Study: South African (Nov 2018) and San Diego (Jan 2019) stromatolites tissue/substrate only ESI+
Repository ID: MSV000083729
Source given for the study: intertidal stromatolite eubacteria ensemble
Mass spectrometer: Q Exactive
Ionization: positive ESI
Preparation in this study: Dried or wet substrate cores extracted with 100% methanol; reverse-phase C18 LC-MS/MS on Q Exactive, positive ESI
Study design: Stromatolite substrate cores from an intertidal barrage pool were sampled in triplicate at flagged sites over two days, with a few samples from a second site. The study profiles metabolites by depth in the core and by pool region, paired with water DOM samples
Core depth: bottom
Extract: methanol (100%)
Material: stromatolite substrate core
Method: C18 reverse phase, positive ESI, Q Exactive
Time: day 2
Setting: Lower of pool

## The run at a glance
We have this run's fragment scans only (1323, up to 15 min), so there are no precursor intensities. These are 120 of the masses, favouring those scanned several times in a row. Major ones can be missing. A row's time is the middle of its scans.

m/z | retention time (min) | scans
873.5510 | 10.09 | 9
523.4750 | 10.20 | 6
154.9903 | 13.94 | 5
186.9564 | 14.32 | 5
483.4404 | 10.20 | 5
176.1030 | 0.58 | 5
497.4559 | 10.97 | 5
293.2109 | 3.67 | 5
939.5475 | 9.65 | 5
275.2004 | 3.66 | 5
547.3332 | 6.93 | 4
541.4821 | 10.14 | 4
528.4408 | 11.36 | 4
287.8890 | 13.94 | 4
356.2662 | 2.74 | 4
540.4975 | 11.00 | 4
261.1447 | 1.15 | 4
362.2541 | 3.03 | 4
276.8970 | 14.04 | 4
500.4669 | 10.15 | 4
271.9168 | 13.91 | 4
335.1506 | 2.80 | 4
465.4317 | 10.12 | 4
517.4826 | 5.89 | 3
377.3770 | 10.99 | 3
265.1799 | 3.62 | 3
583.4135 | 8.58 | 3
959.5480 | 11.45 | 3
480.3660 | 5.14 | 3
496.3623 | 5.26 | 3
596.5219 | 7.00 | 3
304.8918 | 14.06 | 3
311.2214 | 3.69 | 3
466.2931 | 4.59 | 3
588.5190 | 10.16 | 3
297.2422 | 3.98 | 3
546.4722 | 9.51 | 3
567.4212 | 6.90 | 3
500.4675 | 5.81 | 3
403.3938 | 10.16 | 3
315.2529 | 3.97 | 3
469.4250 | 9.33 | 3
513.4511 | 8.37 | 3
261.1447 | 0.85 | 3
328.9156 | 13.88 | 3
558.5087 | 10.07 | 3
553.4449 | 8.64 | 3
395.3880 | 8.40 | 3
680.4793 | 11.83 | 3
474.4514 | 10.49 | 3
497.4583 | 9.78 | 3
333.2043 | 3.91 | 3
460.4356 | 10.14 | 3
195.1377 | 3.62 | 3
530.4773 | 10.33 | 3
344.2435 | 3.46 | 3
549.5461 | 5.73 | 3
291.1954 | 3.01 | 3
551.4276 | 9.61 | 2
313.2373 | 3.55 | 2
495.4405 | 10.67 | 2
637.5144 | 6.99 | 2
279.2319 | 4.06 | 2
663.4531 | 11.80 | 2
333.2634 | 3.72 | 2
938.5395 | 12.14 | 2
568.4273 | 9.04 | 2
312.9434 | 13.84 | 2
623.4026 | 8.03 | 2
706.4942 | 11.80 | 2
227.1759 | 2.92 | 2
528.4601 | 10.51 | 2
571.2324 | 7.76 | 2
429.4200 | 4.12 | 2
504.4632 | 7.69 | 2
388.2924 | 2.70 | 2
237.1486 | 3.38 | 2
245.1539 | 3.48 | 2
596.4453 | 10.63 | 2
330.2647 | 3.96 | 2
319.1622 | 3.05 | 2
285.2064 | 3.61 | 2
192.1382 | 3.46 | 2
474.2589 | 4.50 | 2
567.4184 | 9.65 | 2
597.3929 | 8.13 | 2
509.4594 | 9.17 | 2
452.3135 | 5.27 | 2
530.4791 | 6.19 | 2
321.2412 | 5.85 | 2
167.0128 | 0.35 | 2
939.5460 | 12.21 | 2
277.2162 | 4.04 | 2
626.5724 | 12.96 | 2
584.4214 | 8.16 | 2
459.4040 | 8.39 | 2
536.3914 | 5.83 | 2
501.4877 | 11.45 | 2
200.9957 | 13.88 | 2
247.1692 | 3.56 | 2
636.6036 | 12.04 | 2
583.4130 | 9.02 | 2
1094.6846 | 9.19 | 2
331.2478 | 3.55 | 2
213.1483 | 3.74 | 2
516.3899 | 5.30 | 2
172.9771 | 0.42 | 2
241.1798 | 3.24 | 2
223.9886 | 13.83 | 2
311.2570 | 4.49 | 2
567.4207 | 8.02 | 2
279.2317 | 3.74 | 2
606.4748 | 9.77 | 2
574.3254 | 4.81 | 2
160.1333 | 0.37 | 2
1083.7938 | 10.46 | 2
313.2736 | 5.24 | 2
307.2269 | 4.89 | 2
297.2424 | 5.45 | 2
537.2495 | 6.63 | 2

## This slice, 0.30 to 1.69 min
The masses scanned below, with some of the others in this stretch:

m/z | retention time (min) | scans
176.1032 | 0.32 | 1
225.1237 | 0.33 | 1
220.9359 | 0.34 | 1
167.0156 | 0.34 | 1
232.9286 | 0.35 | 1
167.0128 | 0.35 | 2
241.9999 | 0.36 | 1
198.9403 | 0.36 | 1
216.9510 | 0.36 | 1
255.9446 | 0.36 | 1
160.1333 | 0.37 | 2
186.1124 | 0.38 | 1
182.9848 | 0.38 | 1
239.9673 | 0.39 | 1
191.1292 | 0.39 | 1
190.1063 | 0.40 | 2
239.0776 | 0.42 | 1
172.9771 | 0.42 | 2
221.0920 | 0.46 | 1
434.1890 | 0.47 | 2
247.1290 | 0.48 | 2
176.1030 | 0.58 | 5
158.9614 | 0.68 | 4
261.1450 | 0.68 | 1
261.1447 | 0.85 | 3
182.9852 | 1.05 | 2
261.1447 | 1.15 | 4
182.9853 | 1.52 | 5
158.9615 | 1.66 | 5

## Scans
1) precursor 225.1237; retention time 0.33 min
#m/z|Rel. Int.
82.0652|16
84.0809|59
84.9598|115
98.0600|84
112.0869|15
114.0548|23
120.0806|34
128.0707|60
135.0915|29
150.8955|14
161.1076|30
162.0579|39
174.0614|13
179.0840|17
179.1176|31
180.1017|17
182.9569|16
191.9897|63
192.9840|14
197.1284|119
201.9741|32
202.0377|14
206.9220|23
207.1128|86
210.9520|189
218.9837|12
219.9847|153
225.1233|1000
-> Ion formula C11H17N2O3+; adduct and structure open. A better scan would help confirm this.

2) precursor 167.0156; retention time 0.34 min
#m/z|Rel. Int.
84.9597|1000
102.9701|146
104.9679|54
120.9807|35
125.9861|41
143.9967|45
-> Probably not a sample metabolite as such: manganese adduct ion, MnC6H10NO+. (p = 0.63)

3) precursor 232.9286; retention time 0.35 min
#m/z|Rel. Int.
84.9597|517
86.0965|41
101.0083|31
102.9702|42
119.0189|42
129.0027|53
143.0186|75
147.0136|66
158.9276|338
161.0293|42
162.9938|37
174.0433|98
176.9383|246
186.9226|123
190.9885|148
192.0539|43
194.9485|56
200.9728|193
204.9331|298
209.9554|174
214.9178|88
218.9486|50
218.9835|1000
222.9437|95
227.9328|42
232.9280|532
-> Likely inorganic or metal-containing ion. (p = 0.80)

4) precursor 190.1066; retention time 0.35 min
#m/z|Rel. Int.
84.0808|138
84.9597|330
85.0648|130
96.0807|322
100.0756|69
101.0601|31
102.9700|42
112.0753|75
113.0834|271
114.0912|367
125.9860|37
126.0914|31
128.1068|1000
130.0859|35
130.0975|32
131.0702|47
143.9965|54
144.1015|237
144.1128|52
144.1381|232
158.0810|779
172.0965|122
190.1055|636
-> Best ion formula, uncertain: C8H16NO4+. A better scan would help confirm this. (p = 0.82)

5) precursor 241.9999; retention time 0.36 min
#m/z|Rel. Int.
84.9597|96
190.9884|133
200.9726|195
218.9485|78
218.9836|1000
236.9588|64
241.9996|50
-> Likely inorganic or metal-containing ion. (p = 0.80)

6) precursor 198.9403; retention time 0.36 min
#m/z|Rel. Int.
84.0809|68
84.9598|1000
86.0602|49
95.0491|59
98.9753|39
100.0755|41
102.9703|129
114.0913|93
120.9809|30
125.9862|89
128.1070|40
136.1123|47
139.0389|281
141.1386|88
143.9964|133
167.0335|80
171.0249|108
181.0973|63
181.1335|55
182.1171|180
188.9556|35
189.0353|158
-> Unassigned.

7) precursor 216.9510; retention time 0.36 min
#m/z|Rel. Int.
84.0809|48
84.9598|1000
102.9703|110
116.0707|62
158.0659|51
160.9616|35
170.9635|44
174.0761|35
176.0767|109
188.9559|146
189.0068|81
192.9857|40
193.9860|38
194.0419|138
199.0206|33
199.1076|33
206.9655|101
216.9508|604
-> Likely inorganic or metal-containing ion. (p = 0.80)

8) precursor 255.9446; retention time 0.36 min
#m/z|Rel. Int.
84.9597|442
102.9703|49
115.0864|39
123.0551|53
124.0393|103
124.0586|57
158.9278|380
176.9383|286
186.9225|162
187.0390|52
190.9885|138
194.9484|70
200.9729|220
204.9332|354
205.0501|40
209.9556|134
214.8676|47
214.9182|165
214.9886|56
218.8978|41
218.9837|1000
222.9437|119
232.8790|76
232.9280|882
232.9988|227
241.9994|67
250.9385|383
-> Likely inorganic or metal-containing ion. (p = 0.80)

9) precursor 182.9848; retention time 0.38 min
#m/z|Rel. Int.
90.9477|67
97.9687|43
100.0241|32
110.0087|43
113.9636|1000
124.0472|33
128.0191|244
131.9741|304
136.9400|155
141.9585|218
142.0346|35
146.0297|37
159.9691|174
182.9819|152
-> Likely inorganic or metal-containing ion. A better scan would help confirm this. (p = 0.78)

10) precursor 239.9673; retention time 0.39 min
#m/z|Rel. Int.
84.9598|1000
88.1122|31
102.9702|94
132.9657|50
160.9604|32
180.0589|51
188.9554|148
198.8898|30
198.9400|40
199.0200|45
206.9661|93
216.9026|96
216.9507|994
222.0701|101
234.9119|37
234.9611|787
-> Likely inorganic or metal-containing ion. (p = 0.80)

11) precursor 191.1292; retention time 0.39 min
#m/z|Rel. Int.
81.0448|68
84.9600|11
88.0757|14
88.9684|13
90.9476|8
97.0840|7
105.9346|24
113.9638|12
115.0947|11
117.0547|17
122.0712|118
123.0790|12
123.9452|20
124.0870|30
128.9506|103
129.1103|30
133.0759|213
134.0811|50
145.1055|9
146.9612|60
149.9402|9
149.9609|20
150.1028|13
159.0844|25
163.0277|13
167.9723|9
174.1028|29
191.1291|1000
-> Assigned product ions: 133.0759 C8H9N2+, 122.0712 C6H8N3+, 81.0448 C4H5N2+. Best ion formula, uncertain: C10H15N4+. (p = 0.59)

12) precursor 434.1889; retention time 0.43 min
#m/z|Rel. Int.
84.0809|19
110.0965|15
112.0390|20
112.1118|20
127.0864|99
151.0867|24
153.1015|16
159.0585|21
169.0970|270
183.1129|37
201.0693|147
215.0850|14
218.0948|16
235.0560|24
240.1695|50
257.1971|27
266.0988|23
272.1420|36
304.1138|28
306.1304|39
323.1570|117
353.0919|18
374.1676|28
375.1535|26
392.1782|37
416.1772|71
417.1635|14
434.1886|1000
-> Fragments: 323.1570 C12H27N4O2S2+, 169.0970 C8H13N2O2+. C17H32N5O4S2+; most likely C17H31N5O4S2 as [M+H]+. No structure assigned. (p = 0.85) Likely class: Carboxylic acids and derivatives.

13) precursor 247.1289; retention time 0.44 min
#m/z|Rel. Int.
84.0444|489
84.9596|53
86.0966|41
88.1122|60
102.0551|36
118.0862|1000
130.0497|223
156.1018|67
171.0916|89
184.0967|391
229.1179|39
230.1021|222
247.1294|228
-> Fragment formulas: 184.0967 C9H14NO3+, 118.0862 C5H12NO2+, 84.0444 C4H6NO+. [M+H]+ of C10H18N2O5, probably gamma-glutamylvaline, CC(C)C(NC(=O)CCC(N)C(=O)O)C(=O)O. (p = 0.72). Likely class: Carboxylic acids and derivatives.
Ranked candidates for C10H18N2O5 [M+H]+:
  gamma-glutamylvaline, CC(C)C(NC(=O)CCC(N)C(=O)O)C(=O)O 72%
  2-amino-5-[[(1S)-1-carboxybutyl]amino]-5-oxopentanoic acid, CCCC(NC(=O)CCC(N)C(=O)O)C(=O)O 8%
  none of these 20%

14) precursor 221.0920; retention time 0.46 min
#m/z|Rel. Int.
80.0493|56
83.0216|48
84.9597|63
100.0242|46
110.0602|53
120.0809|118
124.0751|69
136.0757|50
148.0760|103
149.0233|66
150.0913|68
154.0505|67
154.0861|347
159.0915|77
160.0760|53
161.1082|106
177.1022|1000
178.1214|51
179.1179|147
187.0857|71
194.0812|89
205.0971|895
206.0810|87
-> Fragment formulas: 177.1022 C10H13N2O+, 154.0861 C8H12NO2+, 148.0760 C9H10NO+, 120.0809 C8H10N+. Best ion formula, uncertain: C11H13N2O3+. (p = 0.87)

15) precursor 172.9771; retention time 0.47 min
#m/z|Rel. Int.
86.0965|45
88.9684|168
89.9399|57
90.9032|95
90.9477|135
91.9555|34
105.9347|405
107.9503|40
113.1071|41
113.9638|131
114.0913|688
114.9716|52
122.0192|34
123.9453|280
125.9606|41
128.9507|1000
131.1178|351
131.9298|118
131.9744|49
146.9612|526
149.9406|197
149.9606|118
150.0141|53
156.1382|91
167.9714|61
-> Likely inorganic or metal-containing ion. (p = 0.80)

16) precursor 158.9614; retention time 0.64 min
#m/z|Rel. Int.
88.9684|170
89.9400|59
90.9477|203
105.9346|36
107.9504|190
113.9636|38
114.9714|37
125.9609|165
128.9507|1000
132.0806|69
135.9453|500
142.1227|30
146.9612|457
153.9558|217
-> Likely salt cluster ion. (p = 0.80)

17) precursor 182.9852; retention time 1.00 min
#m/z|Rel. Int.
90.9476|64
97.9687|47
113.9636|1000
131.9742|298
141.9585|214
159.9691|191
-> Likely inorganic or metal-containing ion. (p = 0.80)

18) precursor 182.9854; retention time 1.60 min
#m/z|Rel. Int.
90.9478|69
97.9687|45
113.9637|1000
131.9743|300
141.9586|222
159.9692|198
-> Likely inorganic or metal-containing ion. (p = 0.80)

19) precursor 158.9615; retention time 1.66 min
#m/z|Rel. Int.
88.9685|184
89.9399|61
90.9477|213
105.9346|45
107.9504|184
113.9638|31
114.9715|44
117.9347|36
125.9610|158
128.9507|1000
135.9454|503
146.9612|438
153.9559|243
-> Likely salt cluster ion. (p = 0.80)

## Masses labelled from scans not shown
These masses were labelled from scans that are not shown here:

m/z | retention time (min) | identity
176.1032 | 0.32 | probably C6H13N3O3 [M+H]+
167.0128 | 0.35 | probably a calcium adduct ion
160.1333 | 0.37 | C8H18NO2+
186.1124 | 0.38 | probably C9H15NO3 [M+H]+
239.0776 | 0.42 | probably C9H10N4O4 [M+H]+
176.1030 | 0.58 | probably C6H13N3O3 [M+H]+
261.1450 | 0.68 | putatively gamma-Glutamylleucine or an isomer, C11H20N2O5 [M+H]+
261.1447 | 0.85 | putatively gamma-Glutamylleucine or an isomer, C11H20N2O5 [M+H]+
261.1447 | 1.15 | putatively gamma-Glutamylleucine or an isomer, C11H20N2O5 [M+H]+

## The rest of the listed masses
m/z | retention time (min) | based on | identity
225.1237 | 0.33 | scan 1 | probably C11H17N2O3+
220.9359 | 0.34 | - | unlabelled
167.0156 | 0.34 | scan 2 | probably a manganese adduct ion
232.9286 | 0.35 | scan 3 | probably an inorganic or metal-containing ion
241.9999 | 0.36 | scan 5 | probably an inorganic or metal-containing ion
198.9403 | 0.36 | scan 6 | unlabelled
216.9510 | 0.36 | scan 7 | probably an inorganic or metal-containing ion
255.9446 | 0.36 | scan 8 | probably an inorganic or metal-containing ion
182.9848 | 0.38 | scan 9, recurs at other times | probably an inorganic or metal-containing ion (perhaps background, or a peak's tail)
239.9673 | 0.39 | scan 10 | probably an inorganic or metal-containing ion
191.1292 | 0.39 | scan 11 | tentatively C10H15N4+
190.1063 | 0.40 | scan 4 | tentatively C8H16NO4+
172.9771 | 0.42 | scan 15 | probably an inorganic or metal-containing ion
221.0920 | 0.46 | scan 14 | tentatively C11H13N2O3+
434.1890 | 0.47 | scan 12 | probably C17H31N5O4S2 [M+H]+
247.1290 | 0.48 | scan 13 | likely gamma-glutamylvaline, C10H18N2O5 [M+H]+
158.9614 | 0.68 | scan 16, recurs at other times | probably a salt cluster ion (perhaps background, or a peak's tail)
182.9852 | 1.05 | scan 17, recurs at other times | probably an inorganic or metal-containing ion (perhaps background, or a peak's tail)
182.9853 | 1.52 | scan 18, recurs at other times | probably an inorganic or metal-containing ion (perhaps background, or a peak's tail)
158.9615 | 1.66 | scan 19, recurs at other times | probably a salt cluster ion (perhaps background, or a peak's tail)